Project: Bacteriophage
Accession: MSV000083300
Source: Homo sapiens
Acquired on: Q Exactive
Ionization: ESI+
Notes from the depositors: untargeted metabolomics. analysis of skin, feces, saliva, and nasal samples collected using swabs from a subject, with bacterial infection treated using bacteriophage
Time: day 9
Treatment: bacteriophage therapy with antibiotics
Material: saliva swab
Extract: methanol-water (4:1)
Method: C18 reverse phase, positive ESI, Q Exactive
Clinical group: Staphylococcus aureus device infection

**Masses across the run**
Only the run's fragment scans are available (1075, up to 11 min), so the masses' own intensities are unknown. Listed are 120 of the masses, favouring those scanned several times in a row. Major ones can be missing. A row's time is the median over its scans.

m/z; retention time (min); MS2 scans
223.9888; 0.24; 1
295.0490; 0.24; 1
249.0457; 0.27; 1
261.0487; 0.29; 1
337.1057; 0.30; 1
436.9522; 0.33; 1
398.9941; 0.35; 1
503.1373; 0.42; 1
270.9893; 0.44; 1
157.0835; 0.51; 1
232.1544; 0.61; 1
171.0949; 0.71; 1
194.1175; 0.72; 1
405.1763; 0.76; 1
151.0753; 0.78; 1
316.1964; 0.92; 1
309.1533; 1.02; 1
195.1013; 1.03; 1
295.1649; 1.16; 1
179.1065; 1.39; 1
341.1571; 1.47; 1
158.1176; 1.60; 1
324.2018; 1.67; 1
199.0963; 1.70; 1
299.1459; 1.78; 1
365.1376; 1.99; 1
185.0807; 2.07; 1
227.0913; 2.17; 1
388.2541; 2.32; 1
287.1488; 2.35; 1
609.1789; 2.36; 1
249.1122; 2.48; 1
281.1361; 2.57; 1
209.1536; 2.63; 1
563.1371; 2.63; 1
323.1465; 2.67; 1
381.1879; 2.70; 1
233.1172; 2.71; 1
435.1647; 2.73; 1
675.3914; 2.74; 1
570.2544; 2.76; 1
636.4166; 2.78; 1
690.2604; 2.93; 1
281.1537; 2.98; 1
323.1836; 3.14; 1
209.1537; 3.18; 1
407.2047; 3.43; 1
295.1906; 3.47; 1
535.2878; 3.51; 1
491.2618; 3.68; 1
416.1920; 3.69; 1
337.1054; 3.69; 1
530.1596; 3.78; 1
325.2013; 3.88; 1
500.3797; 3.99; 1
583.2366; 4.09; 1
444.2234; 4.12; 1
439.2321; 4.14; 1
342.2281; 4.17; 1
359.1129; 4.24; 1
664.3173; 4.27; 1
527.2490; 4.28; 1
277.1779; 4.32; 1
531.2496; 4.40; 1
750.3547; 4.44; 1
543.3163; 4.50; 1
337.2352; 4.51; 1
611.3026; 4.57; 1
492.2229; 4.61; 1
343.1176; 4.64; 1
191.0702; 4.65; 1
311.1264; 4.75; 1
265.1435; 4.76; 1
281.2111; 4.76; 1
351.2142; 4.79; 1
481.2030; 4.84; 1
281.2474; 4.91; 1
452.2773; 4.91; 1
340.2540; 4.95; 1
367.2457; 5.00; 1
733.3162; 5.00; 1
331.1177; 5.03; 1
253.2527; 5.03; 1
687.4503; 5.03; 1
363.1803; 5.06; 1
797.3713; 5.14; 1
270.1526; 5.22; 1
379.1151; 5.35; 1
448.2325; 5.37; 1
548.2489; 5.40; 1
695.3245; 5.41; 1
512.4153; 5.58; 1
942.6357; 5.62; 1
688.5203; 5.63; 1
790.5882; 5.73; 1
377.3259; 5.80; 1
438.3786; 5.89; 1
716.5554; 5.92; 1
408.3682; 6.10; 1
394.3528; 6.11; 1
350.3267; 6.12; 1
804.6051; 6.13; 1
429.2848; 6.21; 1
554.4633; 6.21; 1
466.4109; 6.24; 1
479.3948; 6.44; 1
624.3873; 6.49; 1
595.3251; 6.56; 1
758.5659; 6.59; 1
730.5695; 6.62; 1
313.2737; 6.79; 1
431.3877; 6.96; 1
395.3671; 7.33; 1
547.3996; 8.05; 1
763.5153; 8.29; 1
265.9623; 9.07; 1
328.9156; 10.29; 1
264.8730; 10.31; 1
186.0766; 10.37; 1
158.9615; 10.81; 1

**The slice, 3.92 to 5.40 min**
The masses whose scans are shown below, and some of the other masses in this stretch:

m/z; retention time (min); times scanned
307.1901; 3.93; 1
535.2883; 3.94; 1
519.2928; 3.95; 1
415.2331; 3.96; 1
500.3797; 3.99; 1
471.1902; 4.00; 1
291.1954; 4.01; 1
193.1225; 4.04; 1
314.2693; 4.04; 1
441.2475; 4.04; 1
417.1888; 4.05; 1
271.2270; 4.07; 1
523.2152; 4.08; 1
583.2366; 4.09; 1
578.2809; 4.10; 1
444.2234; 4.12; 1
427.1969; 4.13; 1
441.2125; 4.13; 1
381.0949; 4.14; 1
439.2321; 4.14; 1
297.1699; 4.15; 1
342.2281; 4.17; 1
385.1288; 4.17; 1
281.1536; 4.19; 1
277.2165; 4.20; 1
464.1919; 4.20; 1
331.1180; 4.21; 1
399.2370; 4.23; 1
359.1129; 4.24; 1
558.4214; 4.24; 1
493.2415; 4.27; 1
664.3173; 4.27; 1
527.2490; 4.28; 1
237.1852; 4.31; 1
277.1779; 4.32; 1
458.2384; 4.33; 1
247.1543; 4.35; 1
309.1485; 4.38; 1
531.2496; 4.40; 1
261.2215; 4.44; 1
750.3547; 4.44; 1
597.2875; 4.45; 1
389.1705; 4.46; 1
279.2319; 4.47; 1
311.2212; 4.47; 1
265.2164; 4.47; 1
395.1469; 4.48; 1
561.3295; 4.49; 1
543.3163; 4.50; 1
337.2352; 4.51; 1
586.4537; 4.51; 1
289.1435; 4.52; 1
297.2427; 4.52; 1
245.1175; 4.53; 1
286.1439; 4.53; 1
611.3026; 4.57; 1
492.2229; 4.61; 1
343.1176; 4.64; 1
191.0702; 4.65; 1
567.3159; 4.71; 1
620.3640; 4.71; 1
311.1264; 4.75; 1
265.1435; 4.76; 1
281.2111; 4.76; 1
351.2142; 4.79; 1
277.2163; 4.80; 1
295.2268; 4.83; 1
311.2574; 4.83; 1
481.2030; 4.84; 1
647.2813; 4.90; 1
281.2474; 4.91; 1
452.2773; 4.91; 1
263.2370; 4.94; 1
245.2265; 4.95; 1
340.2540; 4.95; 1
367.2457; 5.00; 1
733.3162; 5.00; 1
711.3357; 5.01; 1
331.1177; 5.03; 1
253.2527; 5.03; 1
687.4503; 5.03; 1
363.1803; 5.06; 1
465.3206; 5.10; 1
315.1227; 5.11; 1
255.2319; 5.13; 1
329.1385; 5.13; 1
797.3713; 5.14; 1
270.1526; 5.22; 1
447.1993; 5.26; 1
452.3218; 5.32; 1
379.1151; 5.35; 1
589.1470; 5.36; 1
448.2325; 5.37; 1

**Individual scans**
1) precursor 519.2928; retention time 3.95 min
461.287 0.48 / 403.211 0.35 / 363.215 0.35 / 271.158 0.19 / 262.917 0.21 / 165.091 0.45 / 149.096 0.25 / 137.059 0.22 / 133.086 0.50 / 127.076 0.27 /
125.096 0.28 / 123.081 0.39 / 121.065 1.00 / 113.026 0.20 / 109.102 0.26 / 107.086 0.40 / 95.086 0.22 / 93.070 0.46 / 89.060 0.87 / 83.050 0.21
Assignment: Ion formula probably C27H44NaO8+. This scan alone may not settle the call. (p = 0.77).
Assigned peaks:
461.287 C25H42NaO6+ (C2H2O2 lost)
363.215 C19H32NaO5+
165.091 C10H13O2+
149.096 C10H13O+
127.076 C7H11O2+
125.096 C8H13O+
123.081 C8H11O+
121.065 C8H9O+
109.102 C8H13+
107.086 C8H11+
95.086 C7H11+
93.070 C7H9+
83.050 C5H7O+

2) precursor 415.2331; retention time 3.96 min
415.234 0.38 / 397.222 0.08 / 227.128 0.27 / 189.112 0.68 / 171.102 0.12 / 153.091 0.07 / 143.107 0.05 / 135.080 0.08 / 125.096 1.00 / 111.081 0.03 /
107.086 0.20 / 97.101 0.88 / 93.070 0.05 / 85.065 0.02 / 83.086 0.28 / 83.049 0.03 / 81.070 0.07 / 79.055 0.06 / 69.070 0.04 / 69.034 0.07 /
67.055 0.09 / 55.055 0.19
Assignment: Composition C21H35O8+; not identified further. (p = 0.94).
Assigned peaks:
415.234 C21H35O8+ precursor
397.222 C21H33O7+ (H2O lost)
227.128 C12H19O4+
189.112 C9H17O4+
171.102 C9H15O3+
153.091 C9H13O2+
143.107 C8H15O2+
135.080 C9H11O+
125.096 C8H13O+
107.086 C8H11+
97.101 C7H13+
93.070 C7H9+
83.086 C6H11+
81.070 C6H9+
79.055 C6H7+
69.070 C5H9+
69.034 C4H5O+
67.055 C5H7+
55.055 C4H7+

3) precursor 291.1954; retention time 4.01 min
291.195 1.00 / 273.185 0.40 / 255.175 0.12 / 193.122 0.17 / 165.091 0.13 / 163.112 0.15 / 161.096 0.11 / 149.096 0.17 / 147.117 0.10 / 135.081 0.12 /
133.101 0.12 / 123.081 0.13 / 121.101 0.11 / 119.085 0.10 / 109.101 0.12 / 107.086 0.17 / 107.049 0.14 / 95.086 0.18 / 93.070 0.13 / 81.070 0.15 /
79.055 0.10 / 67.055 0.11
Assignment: Composition C18H27O3+; not identified further. (p = 1.00).
Assigned peaks:
291.195 C18H27O3+ precursor
273.185 C18H25O2+ (H2O lost)
255.175 C18H23O+ (2 H2O lost)
193.122 C12H17O2+ (C6H10O lost)
165.091 C10H13O2+
163.112 C11H15O+
161.096 C11H13O+
149.096 C10H13O+
147.117 C11H15+
135.081 C9H11O+
133.101 C10H13+
123.081 C8H11O+
121.101 C9H13+
119.085 C9H11+
109.101 C8H13+
107.086 C8H11+
107.049 C7H7O+
95.086 C7H11+
93.070 C7H9+
81.070 C6H9+
79.055 C6H7+
67.055 C5H7+

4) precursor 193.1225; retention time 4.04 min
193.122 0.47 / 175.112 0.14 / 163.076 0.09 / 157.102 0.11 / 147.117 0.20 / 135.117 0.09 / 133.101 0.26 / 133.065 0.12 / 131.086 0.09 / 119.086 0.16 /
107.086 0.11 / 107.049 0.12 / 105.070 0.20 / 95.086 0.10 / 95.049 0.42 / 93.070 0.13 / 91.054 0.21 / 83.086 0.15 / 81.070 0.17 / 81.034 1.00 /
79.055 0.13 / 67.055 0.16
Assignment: Composition C12H17O2+; not identified further. (p = 1.00).
Assigned peaks:
193.122 C12H17O2+ precursor
175.112 C12H15O+ (H2O lost)
163.076 C10H11O2+ (C2H6 lost)
157.102 C12H13+ (2 H2O lost)
147.117 C11H15+ (CH2O2 lost)
135.117 C10H15+ (C2H2O2 lost)
133.101 C10H13+ (C2H4O2 lost)
133.065 C9H9O+ (C3H8O lost)
131.086 C10H11+ (C2H6O2 lost)
119.086 C9H11+ (C3H6O2 lost)
107.086 C8H11+ (C4H6O2 lost)
107.049 C7H7O+ (C5H10O lost)
105.070 C8H9+ (C4H8O2 lost)
95.086 C7H11+ (C5H6O2 lost)
95.049 C6H7O+ (C6H10O lost)
93.070 C7H9+
91.054 C7H7+
83.086 C6H11+
81.070 C6H9+
81.034 C5H5O+
79.055 C6H7+
67.055 C5H7+

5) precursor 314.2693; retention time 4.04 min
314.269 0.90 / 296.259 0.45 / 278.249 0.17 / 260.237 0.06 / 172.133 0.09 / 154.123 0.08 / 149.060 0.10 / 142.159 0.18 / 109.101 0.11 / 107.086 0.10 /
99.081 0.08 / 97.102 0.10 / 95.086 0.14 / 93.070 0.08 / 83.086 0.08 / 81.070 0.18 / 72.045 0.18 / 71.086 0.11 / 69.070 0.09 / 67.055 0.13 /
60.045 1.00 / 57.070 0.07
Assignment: Composition C18H36NO3+; not identified further. (p = 1.00).
Assigned peaks:
314.269 C18H36NO3+ precursor
296.259 C18H34NO2+ (H2O lost)
278.249 C18H32NO+ (2 H2O lost)
260.237 C18H30N+ (3 H2O lost)
172.133 C9H18NO2+
154.123 C9H16NO+
142.159 C9H20N+
109.101 C8H13+
107.086 C8H11+
99.081 C6H11O+
97.102 C7H13+
95.086 C7H11+
93.070 C7H9+
83.086 C6H11+
81.070 C6H9+
72.045 C3H6NO+
71.086 C5H11+
69.070 C5H9+
67.055 C5H7+
60.045 C2H6NO+
57.070 C4H9+

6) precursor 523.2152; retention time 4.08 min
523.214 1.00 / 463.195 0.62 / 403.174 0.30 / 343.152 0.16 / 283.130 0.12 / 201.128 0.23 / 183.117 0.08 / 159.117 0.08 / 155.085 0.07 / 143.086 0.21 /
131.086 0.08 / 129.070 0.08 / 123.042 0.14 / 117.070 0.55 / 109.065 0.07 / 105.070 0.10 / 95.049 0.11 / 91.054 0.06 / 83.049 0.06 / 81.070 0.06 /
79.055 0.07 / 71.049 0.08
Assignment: Likely formula C24H36O11 ([M+Na]+, ion C24H36NaO11+). (p = 0.97).
Assigned peaks:
523.214 C24H36NaO11+ precursor
463.195 C22H32NaO9+ (C2H4O2 lost)
403.174 C20H28NaO7+
343.152 C18H24NaO5+
283.130 C16H20NaO3+
201.128 C14H17O+
183.117 C14H15+
159.117 C12H15+
155.085 C12H11+
143.086 C11H11+
131.086 C10H11+
129.070 C10H9+
123.042 C5H8NaO2+
117.070 C9H9+
109.065 C7H9O+
105.070 C8H9+
95.049 C6H7O+
91.054 C7H7+
83.049 C5H7O+
81.070 C6H9+
79.055 C6H7+
71.049 C4H7O+

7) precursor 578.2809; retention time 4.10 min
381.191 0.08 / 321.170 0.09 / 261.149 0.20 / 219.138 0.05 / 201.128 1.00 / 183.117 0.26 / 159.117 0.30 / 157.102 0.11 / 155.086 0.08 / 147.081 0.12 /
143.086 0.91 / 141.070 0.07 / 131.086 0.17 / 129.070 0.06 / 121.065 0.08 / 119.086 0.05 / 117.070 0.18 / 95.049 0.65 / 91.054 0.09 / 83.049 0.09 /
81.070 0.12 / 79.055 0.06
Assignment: Likely formula C26H40O13 ([M+NH4]+, ion C26H44NO13+). (p = 0.95).
Assigned peaks:
381.191 C20H29O7+
321.170 C18H25O5+
261.149 C16H21O3+
219.138 C14H19O2+
201.128 C14H17O+
183.117 C14H15+
159.117 C12H15+
157.102 C12H13+
155.086 C12H11+
147.081 C10H11O+
143.086 C11H11+
141.070 C11H9+
131.086 C10H11+
129.070 C10H9+
121.065 C8H9O+
119.086 C9H11+
117.070 C9H9+
95.049 C6H7O+
91.054 C7H7+
83.049 C5H7O+
81.070 C6H9+
79.055 C6H7+

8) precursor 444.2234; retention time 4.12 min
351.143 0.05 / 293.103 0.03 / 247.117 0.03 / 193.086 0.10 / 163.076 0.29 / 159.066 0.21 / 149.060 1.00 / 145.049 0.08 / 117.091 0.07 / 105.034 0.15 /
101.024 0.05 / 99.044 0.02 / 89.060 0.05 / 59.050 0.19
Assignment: Likely formula C21H30O9 ([M+NH4]+, ion C21H34NO9+). (p = 0.98).
Assigned peaks:
351.143 C18H23O7+
193.086 C11H13O3+
163.076 C10H11O2+
159.066 C7H11O4+
149.060 C9H9O2+
145.049 C6H9O4+
117.091 C6H13O2+
105.034 C7H5O+
101.024 C4H5O3+
89.060 C4H9O2+
59.050 C3H7O+

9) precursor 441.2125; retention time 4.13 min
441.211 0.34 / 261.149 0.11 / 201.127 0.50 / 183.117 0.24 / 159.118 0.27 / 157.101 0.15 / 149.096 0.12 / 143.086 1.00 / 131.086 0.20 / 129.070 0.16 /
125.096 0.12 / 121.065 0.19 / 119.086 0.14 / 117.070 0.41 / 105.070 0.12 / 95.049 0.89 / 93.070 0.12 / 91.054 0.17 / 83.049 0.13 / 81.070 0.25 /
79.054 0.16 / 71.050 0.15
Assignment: Likely formula C22H32O9 ([M+H]+, ion C22H33O9+). (p = 0.85).
Assigned peaks:
441.211 C22H33O9+ precursor
261.149 C16H21O3+
201.127 C14H17O+
183.117 C14H15+
159.118 C12H15+
157.101 C12H13+
149.096 C10H13O+
143.086 C11H11+
131.086 C10H11+
129.070 C10H9+
125.096 C8H13O+
121.065 C8H9O+
119.086 C9H11+
117.070 C9H9+
105.070 C8H9+
95.049 C6H7O+
93.070 C7H9+
91.054 C7H7+
83.049 C5H7O+
81.070 C6H9+
79.054 C6H7+
71.050 C4H7O+

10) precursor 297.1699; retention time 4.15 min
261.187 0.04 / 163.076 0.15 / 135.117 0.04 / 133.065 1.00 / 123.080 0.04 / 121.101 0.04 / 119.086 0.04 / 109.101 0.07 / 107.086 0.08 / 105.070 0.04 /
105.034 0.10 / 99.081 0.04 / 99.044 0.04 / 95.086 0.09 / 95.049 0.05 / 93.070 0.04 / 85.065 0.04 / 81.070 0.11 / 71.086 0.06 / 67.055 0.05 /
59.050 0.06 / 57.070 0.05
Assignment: Composition C16H25O5+; not identified further. (p = 0.92).
Assigned peaks:
163.076 C10H11O2+
135.117 C10H15+
133.065 C9H9O+
123.080 C8H11O+
119.086 C9H11+
109.101 C8H13+
107.086 C8H11+
105.070 C8H9+
105.034 C7H5O+
99.044 C5H7O2+
95.086 C7H11+
95.049 C6H7O+
93.070 C7H9+
85.065 C5H9O+
81.070 C6H9+
71.086 C5H11+
67.055 C5H7+
59.050 C3H7O+
57.070 C4H9+

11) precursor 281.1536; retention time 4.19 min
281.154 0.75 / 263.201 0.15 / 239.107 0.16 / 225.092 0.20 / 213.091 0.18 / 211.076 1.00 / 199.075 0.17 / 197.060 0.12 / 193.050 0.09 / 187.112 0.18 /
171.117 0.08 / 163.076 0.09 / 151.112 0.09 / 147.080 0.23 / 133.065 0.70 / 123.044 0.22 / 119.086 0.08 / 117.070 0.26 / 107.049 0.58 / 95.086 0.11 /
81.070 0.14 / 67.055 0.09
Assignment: Ion formula probably C19H21O2+. (p = 0.85).
Assigned peaks:
281.154 C19H21O2+ precursor
239.107 C16H15O2+ (C3H6 lost)
225.092 C15H13O2+ (C4H8 lost)
213.091 C14H13O2+ (C5H8 lost)
211.076 C14H11O2+ (C5H10 lost)
199.075 C13H11O2+ (C6H10 lost)
197.060 C13H9O2+ (C6H12 lost)
187.112 C13H15O+ (C6H6O lost)
171.117 C13H15+
163.076 C10H11O2+
151.112 C10H15O+
147.080 C10H11O+
133.065 C9H9O+
123.044 C7H7O2+
119.086 C9H11+
117.070 C9H9+
107.049 C7H7O+
95.086 C7H11+
81.070 C6H9+
67.055 C5H7+

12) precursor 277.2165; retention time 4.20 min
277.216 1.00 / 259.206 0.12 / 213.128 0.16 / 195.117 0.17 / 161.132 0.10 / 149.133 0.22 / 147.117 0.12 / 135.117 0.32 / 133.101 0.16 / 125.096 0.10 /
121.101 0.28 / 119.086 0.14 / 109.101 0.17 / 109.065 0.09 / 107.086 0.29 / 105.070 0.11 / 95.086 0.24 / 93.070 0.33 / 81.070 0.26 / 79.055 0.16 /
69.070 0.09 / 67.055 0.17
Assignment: Composition C18H29O2+; not identified further. (p = 1.00).
Assigned peaks:
277.216 C18H29O2+ precursor
259.206 C18H27O+ (H2O lost)
161.132 C12H17+
149.133 C11H17+
147.117 C11H15+
135.117 C10H15+
133.101 C10H13+
125.096 C8H13O+
121.101 C9H13+
119.086 C9H11+
109.101 C8H13+
109.065 C7H9O+
107.086 C8H11+
105.070 C8H9+
95.086 C7H11+
93.070 C7H9+
81.070 C6H9+
79.055 C6H7+
69.070 C5H9+
67.055 C5H7+

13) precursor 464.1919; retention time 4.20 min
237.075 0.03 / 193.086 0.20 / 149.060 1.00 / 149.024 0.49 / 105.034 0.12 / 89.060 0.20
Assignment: Likely formula C23H26O9 ([M+NH4]+, ion C23H30NO9+). (p = 0.99). Likely class: Benzene and substituted derivatives.
Structure candidates for C23H26O9 [M+NH4]+, most likely first:
O=C(OCCOCCOC(=O)c1ccccc1C(=O)OCCOCCO)c1ccccc1 (in silico) (0.23)
other (0.77)
Assigned peaks:
193.086 C11H13O3+
149.060 C9H9O2+
149.024 C8H5O3+
105.034 C7H5O+
89.060 C4H9O2+

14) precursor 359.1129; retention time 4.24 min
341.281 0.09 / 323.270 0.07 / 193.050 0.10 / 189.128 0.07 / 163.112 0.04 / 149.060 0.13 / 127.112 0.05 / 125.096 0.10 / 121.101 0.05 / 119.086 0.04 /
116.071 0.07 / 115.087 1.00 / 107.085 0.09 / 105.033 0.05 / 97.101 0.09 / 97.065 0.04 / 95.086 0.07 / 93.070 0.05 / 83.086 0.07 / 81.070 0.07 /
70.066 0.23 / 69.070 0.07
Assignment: By mass alone: 125.096 C8H13O+, 121.101 C9H13+, 116.071 C5H10NO2+, 115.087 C5H11N2O+, 107.085 C8H11+, 97.101 C7H13+, 95.086 C7H11+, 83.086 C6H11+, 81.070 C6H9+, 70.066 C4H8N+, 69.070 C5H9+. Commonly read as 70.066 (proline immonium), though other structures fit.

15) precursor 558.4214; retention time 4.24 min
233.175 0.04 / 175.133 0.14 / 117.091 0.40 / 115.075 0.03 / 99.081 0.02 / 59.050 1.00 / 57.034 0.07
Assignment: Best structure, with high confidence: PPG (9), CC(O)COC(C)COC(C)COC(C)COC(C)COC(C)COC(C)COC(C)COC(C)CO (C27H56O10, [M+NH4]+). (p = 0.97). Likely class: Organooxygen compounds.
Structure candidates for C27H56O10 [M+NH4]+, most likely first:
PPG (9), CC(O)COC(C)COC(C)COC(C)COC(C)COC(C)COC(C)COC(C)COC(C)CO (0.97)
other (0.03)
Assigned peaks:
175.133 C9H19O3+
117.091 C6H13O2+
59.050 C3H7O+
57.034 C3H5O+

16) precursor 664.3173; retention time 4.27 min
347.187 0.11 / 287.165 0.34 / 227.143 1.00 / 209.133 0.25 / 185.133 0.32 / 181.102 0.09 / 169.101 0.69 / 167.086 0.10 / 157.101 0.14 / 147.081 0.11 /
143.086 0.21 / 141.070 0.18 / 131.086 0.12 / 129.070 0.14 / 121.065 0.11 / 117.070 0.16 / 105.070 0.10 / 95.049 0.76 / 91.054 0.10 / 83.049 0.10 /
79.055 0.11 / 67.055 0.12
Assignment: Likely formula C30H46O15 ([M+NH4]+, ion C30H50NO15+). (p = 0.92).
Assigned peaks:
347.187 C20H27O5+
287.165 C18H23O3+
227.143 C16H19O+
209.133 C16H17+
185.133 C14H17+
181.102 C14H13+
169.101 C13H13+
167.086 C13H11+
157.101 C12H13+
147.081 C10H11O+
143.086 C11H11+
141.070 C11H9+
131.086 C10H11+
129.070 C10H9+
121.065 C8H9O+
117.070 C9H9+
105.070 C8H9+
95.049 C6H7O+
91.054 C7H7+
83.049 C5H7O+
79.055 C6H7+
67.055 C5H7+

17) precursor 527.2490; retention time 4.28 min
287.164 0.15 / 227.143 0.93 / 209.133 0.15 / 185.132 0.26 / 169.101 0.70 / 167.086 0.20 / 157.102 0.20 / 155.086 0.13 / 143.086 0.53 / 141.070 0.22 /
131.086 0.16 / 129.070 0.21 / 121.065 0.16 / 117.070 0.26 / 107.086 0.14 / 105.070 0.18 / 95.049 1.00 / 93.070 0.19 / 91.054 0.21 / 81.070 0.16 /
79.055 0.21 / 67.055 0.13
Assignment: Likely formula C26H38O11 ([M+H]+, ion C26H39O11+). (p = 0.89).
Assigned peaks:
287.164 C18H23O3+
227.143 C16H19O+
209.133 C16H17+
185.132 C14H17+
169.101 C13H13+
167.086 C13H11+
157.102 C12H13+
155.086 C12H11+
143.086 C11H11+
141.070 C11H9+
131.086 C10H11+
129.070 C10H9+
121.065 C8H9O+
117.070 C9H9+
107.086 C8H11+
105.070 C8H9+
95.049 C6H7O+
93.070 C7H9+
91.054 C7H7+
81.070 C6H9+
79.055 C6H7+
67.055 C5H7+

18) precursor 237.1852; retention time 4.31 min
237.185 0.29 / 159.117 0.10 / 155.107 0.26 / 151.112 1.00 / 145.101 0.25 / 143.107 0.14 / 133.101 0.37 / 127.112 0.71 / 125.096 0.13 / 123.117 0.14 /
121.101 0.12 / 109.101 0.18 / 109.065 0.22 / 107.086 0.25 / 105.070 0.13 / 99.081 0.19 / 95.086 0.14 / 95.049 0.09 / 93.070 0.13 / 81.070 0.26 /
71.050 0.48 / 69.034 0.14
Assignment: Composition C15H25O2+; not identified further. (p = 1.00).
Assigned peaks:
237.185 C15H25O2+ precursor
159.117 C12H15+
155.107 C9H15O2+ (C6H10 lost)
151.112 C10H15O+ (C5H10O lost)
143.107 C8H15O2+ (C7H10 lost)
133.101 C10H13+
127.112 C8H15O+
125.096 C8H13O+
123.117 C9H15+
121.101 C9H13+
109.101 C8H13+
109.065 C7H9O+
107.086 C8H11+
105.070 C8H9+
99.081 C6H11O+
95.086 C7H11+
95.049 C6H7O+
93.070 C7H9+
81.070 C6H9+
71.050 C4H7O+
69.034 C4H5O+

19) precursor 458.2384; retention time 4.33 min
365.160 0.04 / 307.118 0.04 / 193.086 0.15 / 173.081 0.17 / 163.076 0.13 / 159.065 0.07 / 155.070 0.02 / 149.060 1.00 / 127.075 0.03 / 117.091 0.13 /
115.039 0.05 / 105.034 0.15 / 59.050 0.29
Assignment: Likely formula C22H32O9 ([M+NH4]+, ion C22H36NO9+). (p = 0.96). Likely class: Benzene and substituted derivatives.
Assigned peaks:
193.086 C11H13O3+
173.081 C8H13O4+
163.076 C10H11O2+
159.065 C7H11O4+
149.060 C9H9O2+
117.091 C6H13O2+
115.039 C5H7O3+
105.034 C7H5O+
59.050 C3H7O+

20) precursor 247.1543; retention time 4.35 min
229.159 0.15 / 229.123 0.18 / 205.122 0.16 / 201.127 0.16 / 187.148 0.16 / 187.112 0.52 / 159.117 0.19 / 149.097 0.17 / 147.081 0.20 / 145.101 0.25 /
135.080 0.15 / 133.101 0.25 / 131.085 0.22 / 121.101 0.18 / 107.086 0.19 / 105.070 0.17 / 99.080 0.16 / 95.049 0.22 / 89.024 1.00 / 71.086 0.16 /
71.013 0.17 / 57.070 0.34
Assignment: Likely formula C12H22O5 ([M+H]+, ion C12H23O5+). (p = 0.96).
Structure candidates for C12H22O5 [M+H]+, most likely first:
dibutyl (s)-malate, CCCCOC(=O)CC(O)C(=O)OCCCC (0.23)
other (0.77)
Assigned peaks:
149.097 C10H13O+
147.081 C10H11O+
145.101 C11H13+
135.080 C9H11O+
133.101 C10H13+
131.085 C10H11+
121.101 C9H13+
107.086 C8H11+
105.070 C8H9+
99.080 C6H11O+
95.049 C6H7O+
89.024 C3H5O3+
71.086 C5H11+
71.013 C3H3O2+
57.070 C4H9+

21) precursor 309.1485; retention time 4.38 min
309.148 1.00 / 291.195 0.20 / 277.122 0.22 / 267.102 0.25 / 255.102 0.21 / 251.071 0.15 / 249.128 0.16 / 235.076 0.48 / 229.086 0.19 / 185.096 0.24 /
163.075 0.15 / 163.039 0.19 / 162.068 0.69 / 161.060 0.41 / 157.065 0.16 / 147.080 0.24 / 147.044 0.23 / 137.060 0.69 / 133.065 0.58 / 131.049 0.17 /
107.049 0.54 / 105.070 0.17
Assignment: Composition C20H21O3+; not identified further. (p = 0.98).
Assigned peaks:
309.148 C20H21O3+ precursor
277.122 C19H17O2+ (CH4O lost)
267.102 C17H15O3+ (C3H6 lost)
255.102 C16H15O3+ (C4H6 lost)
251.071 C16H11O3+ (C4H10 lost)
249.128 C18H17O+ (C2H4O2 lost)
235.076 C16H11O2+ (C4H10O lost)
229.086 C14H13O3+ (C6H8 lost)
185.096 C13H13O+
163.075 C10H11O2+
163.039 C9H7O3+
162.068 C10H10O2+•
161.060 C10H9O2+
157.065 C11H9O+
147.080 C10H11O+
147.044 C9H7O2+
137.060 C8H9O2+
133.065 C9H9O+
131.049 C9H7O+
107.049 C7H7O+
105.070 C8H9+

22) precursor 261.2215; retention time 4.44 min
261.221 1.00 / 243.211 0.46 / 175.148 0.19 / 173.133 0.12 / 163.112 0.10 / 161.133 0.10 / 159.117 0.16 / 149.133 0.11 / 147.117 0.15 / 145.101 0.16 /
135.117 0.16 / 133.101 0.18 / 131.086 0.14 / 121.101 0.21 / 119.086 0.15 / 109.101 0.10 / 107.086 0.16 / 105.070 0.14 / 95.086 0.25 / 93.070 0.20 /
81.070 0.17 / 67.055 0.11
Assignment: Composition C18H29O+; not identified further. (p = 1.00).
Assigned peaks:
261.221 C18H29O+ precursor
243.211 C18H27+ (H2O lost)
175.148 C13H19+ (C5H10O lost)
173.133 C13H17+ (C5H12O lost)
163.112 C11H15O+ (C7H14 lost)
161.133 C12H17+
159.117 C12H15+
149.133 C11H17+
147.117 C11H15+
145.101 C11H13+
135.117 C10H15+
133.101 C10H13+
131.086 C10H11+
121.101 C9H13+
119.086 C9H11+
109.101 C8H13+
107.086 C8H11+
105.070 C8H9+
95.086 C7H11+
93.070 C7H9+
81.070 C6H9+
67.055 C5H7+

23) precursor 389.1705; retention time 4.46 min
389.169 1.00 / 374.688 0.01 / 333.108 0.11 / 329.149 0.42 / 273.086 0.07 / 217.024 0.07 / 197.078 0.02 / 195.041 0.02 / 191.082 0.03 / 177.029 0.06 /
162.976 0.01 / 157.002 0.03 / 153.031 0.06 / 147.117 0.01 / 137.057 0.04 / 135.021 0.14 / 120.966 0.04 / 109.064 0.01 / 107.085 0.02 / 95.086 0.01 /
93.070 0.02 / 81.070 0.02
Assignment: Likely formula C16H31O7P ([M+Na]+, ion C16H31NaO7P+). (p = 0.91).
Assigned peaks:
389.169 C16H31NaO7P+ precursor
333.108 C12H23NaO7P+ (C4H8 lost)
329.149 C14H27NaO5P+ (C2H4O2 lost)
273.086 C10H19NaO5P+
217.024 C6H11NaO5P+
197.078 C8H14NaO4+
177.029 C4H11NaO4P+
157.002 C4H7NaO3P+
137.057 C6H10NaO2+
107.085 C8H11+
93.070 C7H9+

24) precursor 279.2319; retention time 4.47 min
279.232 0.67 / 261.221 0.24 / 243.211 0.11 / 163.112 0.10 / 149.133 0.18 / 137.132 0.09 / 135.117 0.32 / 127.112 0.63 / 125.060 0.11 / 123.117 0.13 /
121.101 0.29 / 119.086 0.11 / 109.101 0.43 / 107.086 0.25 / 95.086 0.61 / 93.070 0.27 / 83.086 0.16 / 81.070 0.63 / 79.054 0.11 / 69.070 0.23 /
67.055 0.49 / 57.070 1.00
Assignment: Composition C18H31O2+; not identified further. (p = 1.00).
Assigned peaks:
279.232 C18H31O2+ precursor
261.221 C18H29O+ (H2O lost)
243.211 C18H27+ (2 H2O lost)
163.112 C11H15O+
149.133 C11H17+
137.132 C10H17+
135.117 C10H15+
127.112 C8H15O+
125.060 C7H9O2+
123.117 C9H15+
121.101 C9H13+
119.086 C9H11+
109.101 C8H13+
107.086 C8H11+
95.086 C7H11+
93.070 C7H9+
83.086 C6H11+
81.070 C6H9+
79.054 C6H7+
69.070 C5H9+
67.055 C5H7+
57.070 C4H9+

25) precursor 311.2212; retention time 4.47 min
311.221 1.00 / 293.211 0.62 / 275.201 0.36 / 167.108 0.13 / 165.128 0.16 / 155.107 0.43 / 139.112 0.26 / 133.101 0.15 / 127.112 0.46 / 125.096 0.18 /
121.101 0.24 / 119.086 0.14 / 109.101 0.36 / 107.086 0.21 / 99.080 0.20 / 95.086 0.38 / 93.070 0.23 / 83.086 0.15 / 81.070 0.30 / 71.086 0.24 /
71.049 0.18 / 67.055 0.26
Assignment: Composition C18H31O4+; not identified further. (p = 1.00).
Assigned peaks:
311.221 C18H31O4+ precursor
293.211 C18H29O3+ (H2O lost)
275.201 C18H27O2+ (2 H2O lost)
165.128 C11H17O+
155.107 C9H15O2+
139.112 C9H15O+
133.101 C10H13+
127.112 C8H15O+
125.096 C8H13O+
121.101 C9H13+
119.086 C9H11+
109.101 C8H13+
107.086 C8H11+
99.080 C6H11O+
95.086 C7H11+
93.070 C7H9+
83.086 C6H11+
81.070 C6H9+
71.086 C5H11+
71.049 C4H7O+
67.055 C5H7+

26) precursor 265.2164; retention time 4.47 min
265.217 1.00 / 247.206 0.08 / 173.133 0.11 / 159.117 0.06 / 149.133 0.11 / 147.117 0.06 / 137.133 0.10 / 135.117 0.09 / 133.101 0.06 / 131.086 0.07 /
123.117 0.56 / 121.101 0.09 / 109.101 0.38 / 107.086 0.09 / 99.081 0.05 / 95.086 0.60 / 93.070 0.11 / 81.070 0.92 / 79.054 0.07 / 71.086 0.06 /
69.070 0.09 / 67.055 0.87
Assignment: Composition C17H29O2+; not identified further. (p = 1.00).
Assigned peaks:
265.217 C17H29O2+ precursor
247.206 C17H27O+ (H2O lost)
149.133 C11H17+
147.117 C11H15+
137.133 C10H17+
135.117 C10H15+
133.101 C10H13+
131.086 C10H11+
123.117 C9H15+
121.101 C9H13+
109.101 C8H13+
107.086 C8H11+
99.081 C6H11O+
95.086 C7H11+
93.070 C7H9+
81.070 C6H9+
79.054 C6H7+
71.086 C5H11+
69.070 C5H9+
67.055 C5H7+

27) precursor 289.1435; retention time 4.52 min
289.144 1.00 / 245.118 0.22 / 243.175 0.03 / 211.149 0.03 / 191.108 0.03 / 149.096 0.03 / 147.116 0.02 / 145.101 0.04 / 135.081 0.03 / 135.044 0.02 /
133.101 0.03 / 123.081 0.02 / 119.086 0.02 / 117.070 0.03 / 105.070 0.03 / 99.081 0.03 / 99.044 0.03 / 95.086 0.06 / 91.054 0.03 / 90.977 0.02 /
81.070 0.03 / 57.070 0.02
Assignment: Composition C17H21O4+; not identified further. (p = 0.96).
Assigned peaks:
289.144 C17H21O4+ precursor
245.118 C15H17O3+ (C2H4O lost)
211.149 C16H19+ (CH2O4 lost)
191.108 C12H15O2+ (C5H6O2 lost)
149.096 C10H13O+
147.116 C11H15+
145.101 C11H13+
135.081 C9H11O+
135.044 C8H7O2+
133.101 C10H13+
123.081 C8H11O+
119.086 C9H11+
117.070 C9H9+
105.070 C8H9+
99.081 C6H11O+
99.044 C5H7O2+
95.086 C7H11+
91.054 C7H7+
81.070 C6H9+
57.070 C4H9+

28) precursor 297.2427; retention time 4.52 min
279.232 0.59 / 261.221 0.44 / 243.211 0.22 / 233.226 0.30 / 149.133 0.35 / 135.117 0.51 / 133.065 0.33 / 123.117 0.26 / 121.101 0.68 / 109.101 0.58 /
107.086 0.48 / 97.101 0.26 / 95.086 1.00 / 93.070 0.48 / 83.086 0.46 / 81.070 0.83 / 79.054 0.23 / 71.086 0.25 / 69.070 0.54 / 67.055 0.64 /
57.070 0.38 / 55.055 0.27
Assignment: A weak lead: FA 18:1;O2, C18H34O4, [M+H-H2O]+. (p = 0.54).
Assigned peaks:
279.232 C18H31O2+ (H2O lost)
261.221 C18H29O+ (2 H2O lost)
243.211 C18H27+ (3 H2O lost)
233.226 C17H29+ (CH2O2 + H2O lost)
149.133 C11H17+
135.117 C10H15+
133.065 C9H9O+
123.117 C9H15+
121.101 C9H13+
109.101 C8H13+
107.086 C8H11+
97.101 C7H13+
95.086 C7H11+
93.070 C7H9+
83.086 C6H11+
81.070 C6H9+
79.054 C6H7+
71.086 C5H11+
69.070 C5H9+
67.055 C5H7+
57.070 C4H9+
55.055 C4H7+

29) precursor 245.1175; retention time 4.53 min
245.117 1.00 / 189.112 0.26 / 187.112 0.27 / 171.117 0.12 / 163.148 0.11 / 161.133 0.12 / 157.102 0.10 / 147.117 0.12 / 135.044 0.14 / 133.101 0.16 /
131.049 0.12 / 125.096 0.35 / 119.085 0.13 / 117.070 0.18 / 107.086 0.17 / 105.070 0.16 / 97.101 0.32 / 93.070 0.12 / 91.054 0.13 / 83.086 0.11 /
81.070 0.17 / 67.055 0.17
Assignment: Composition C15H17O3+; not identified further. (p = 0.99).
Assigned peaks:
245.117 C15H17O3+ precursor
187.112 C13H15O+ (C2H2O2 lost)
171.117 C13H15+ (C2H2O3 lost)
161.133 C12H17+ (C3O3 lost)
157.102 C12H13+ (C3H4O3 lost)
147.117 C11H15+ (C4H2O3 lost)
135.044 C8H7O2+
133.101 C10H13+
131.049 C9H7O+
125.096 C8H13O+
119.085 C9H11+
117.070 C9H9+
107.086 C8H11+
105.070 C8H9+
97.101 C7H13+
93.070 C7H9+
91.054 C7H7+
83.086 C6H11+
81.070 C6H9+
67.055 C5H7+

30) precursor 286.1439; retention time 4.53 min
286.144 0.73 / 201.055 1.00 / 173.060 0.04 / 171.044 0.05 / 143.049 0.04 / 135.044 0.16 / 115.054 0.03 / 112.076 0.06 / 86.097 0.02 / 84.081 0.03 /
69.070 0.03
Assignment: Piperine, C17H19NO3, [M+H]+, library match (level 2). SMILES O=C(C=CC=Cc1ccc2c(c1)OCO2)N1CCCCC1. Belongs to Alkaloids and derivatives.
Assigned peaks:
286.144 C17H20NO3+ precursor
201.055 C12H9O3+ (*C(=O)C=CC=Cc1ccc2c(c1)OCO2)
173.060 C11H9O2+ (*C=CC=Cc1ccc2c(c1)OCO2)
171.044 C11H7O2+
143.049 C10H7O+
135.044 C8H7O2+
115.054 C9H7+
112.076 C6H10NO+ (*C(=O)N1CCCCC1)
86.097 C5H12N+ (*N1CCCCC1)
84.081 C5H10N+ tetrahydropyridinium (piperidine type)
69.070 C5H9+

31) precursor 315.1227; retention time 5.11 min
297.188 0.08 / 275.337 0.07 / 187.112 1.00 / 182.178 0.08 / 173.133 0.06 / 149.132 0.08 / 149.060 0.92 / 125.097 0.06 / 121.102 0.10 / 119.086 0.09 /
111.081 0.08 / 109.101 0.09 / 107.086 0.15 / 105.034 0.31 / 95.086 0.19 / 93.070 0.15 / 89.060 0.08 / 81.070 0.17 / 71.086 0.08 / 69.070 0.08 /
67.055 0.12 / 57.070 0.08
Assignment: Likely formula C18H18O5 ([M+H]+, ion C18H19O5+). (p = 0.81).
Structure candidates for C18H18O5 [M+H]+, most likely first:
Diethylene glycol dibenzoate, O=C(OCCOCCOC(=O)c1ccccc1)c1ccccc1 (0.45)
COC(OC(OC)C(=O)c1ccccc1)C(=O)c1ccccc1 (0.04)
other (0.51)
Assigned peaks:
187.112 C13H15O+
149.060 C9H9O2+
125.097 C8H13O+
121.102 C9H13+
119.086 C9H11+
111.081 C7H11O+
109.101 C8H13+
107.086 C8H11+
105.034 C7H5O+
95.086 C7H11+
93.070 C7H9+
81.070 C6H9+
71.086 C5H11+
69.070 C5H9+
67.055 C5H7+
57.070 C4H9+

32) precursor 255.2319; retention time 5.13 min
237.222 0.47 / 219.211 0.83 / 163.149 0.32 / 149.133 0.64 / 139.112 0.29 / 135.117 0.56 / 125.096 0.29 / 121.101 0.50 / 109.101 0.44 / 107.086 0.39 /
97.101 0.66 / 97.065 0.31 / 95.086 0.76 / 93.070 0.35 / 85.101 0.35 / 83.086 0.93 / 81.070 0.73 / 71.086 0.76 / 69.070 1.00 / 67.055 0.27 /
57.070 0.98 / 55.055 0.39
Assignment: Composition C16H31O2+; not identified further. (p = 1.00).
Assigned peaks:
237.222 C16H29O+ (H2O lost)
219.211 C16H27+ (2 H2O lost)
139.112 C9H15O+
135.117 C10H15+
125.096 C8H13O+
121.101 C9H13+
109.101 C8H13+
107.086 C8H11+
97.101 C7H13+
97.065 C6H9O+
95.086 C7H11+
93.070 C7H9+
85.101 C6H13+
83.086 C6H11+
81.070 C6H9+
71.086 C5H11+
69.070 C5H9+
67.055 C5H7+
57.070 C4H9+
55.055 C4H7+

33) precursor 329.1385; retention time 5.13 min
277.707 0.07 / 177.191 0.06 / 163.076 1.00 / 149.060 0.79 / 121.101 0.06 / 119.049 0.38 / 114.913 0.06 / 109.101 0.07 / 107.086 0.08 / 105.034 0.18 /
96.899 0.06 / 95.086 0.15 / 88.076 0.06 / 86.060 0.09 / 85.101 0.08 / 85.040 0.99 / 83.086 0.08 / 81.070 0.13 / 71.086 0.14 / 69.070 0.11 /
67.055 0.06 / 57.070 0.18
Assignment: Likely formula C19H20O5 ([M+H]+, ion C19H21O5+). (p = 0.91).
Structure candidates for C19H20O5 [M+H]+, most likely first:
2-(2-benzoyloxyethoxy)ethyl 4-methylbenzoate, Cc1ccc(C(=O)OCCOCCOC(=O)c2ccccc2)cc1 (0.19)
other (0.81)
Assigned peaks:
163.076 C10H11O2+
149.060 C9H9O2+
121.101 C9H13+
119.049 C8H7O+
109.101 C8H13+
107.086 C8H11+
105.034 C7H5O+
95.086 C7H11+
85.101 C6H13+
83.086 C6H11+
81.070 C6H9+
71.086 C5H11+
69.070 C5H9+
67.055 C5H7+
57.070 C4H9+

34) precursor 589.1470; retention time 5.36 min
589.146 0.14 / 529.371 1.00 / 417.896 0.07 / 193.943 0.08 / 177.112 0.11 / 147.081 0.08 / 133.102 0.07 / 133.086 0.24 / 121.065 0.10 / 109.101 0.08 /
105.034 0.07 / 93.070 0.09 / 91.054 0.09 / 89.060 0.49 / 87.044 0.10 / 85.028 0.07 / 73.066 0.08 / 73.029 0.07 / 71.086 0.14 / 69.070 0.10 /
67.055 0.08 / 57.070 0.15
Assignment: Likely formula C30H30O10 ([M+K]+, ion C30H30KO10+). Another ion of the same compound would help confirm this. (p = 0.90).
Assigned peaks:
589.146 C30H30KO10+ precursor
177.112 C8H17O4+
147.081 C10H11O+
133.102 C10H13+
133.086 C6H13O3+
121.065 C8H9O+
109.101 C8H13+
105.034 C7H5O+
93.070 C7H9+
91.054 C7H7+
89.060 C4H9O2+
87.044 C4H7O2+
85.028 C4H5O2+
73.066 C4H9O+
73.029 C3H5O2+
71.086 C5H11+
69.070 C5H9+
67.055 C5H7+
57.070 C4H9+

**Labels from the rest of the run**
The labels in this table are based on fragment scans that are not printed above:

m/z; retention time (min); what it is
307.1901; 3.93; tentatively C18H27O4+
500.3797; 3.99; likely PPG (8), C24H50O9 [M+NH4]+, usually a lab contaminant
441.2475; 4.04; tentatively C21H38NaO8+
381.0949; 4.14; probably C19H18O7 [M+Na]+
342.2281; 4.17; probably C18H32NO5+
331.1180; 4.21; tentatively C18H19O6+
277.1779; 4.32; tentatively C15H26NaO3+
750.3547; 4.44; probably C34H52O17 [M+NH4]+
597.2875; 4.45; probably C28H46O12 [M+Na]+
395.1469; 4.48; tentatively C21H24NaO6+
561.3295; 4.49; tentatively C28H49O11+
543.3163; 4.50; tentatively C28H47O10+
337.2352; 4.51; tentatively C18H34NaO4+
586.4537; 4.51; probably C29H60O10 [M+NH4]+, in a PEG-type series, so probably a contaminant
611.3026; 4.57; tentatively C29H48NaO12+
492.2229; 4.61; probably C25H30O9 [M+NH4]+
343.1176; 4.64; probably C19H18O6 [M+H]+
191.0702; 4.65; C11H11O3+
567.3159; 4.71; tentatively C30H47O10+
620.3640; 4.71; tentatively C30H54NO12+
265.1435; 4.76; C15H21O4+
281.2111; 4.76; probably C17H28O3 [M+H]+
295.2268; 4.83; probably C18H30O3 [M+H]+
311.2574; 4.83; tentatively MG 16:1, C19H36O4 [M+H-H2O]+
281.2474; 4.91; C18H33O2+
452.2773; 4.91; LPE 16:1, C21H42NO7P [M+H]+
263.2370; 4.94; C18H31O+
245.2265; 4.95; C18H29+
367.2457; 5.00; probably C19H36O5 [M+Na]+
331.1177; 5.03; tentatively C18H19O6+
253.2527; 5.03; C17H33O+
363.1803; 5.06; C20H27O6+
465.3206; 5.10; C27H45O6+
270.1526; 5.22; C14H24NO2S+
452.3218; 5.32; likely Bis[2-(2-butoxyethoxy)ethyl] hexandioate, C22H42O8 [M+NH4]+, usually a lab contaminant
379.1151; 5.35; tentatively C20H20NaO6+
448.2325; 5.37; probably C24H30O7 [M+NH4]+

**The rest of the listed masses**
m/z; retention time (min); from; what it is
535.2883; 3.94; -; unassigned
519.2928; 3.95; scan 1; tentatively C27H44NaO8+
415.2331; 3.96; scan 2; C21H35O8+
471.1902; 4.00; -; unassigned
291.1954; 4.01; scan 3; C18H27O3+
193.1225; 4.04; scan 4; C12H17O2+
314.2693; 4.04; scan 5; C18H36NO3+
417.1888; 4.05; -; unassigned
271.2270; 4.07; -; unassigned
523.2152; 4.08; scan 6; probably C24H36O11 [M+Na]+
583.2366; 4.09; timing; probably [M+Na]+ of the molecule that gives 578.2809 (C26H40O13)
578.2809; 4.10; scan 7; probably C26H40O13 [M+NH4]+
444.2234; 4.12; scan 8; probably C21H30O9 [M+NH4]+
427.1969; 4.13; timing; probably [M+H]+ of the molecule that gives 444.2234 (C21H30O9)
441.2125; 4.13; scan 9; probably C22H32O9 [M+H]+
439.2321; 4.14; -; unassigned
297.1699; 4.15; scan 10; C16H25O5+
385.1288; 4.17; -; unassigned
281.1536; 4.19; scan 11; tentatively C19H21O2+
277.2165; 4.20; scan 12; C18H29O2+
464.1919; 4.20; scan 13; probably C23H26O9 [M+NH4]+
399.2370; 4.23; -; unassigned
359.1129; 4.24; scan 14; unassigned
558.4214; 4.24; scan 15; PPG (9), C27H56O10 [M+NH4]+, usually a lab contaminant
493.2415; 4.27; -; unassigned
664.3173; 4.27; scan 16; probably C30H46O15 [M+NH4]+
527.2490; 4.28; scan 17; probably C26H38O11 [M+H]+
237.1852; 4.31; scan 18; C15H25O2+
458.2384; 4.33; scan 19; probably C22H32O9 [M+NH4]+
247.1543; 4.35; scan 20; probably C12H22O5 [M+H]+
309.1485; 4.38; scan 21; C20H21O3+
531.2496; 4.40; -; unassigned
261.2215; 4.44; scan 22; C18H29O+
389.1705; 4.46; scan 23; probably C16H31O7P [M+Na]+
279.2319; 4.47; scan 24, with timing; probably [M+H-2H2O]+ of the molecule that gives 297.2427 (tentatively FA 18:1;O2)
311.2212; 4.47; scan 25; C18H31O4+
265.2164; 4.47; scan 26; C17H29O2+
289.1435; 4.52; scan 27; C17H21O4+
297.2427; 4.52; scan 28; tentatively FA 18:1;O2, C18H34O4 [M+H-H2O]+
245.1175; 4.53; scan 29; C15H17O3+
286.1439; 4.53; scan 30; putatively Piperine, C17H19NO3 [M+H]+
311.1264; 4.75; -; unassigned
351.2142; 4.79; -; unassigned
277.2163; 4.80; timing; probably [M+H-H2O]+ of the molecule that gives 295.2268 (C18H30O3)
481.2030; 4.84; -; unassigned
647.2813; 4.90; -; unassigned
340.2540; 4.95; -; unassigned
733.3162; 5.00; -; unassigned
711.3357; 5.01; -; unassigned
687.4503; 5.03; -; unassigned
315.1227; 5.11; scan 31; probably C18H18O5 [M+H]+
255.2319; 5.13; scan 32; C16H31O2+
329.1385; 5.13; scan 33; probably C19H20O5 [M+H]+
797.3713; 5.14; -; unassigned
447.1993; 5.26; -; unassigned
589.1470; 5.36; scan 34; probably C30H30O10 [M+K]+

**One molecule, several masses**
- At 4.10 min, 2 masses probably come from one molecule, C26H40O13: 578.2809 [M+NH4]+ and 583.2366 [M+Na]+.
- At 4.12 min, 2 masses probably come from one molecule, C21H30O9: 444.2234 [M+NH4]+ and 427.1969 [M+H]+.
- At 4.52 min, 2 masses probably come from one molecule, tentatively FA 18:1;O2 (C18H34O4): 297.2427 [M+H-H2O]+ and 279.2319 [M+H-2H2O]+.
- At 4.83 min, 2 masses probably come from one molecule, C18H30O3: 295.2268 [M+H]+ and 277.2163 [M+H-H2O]+.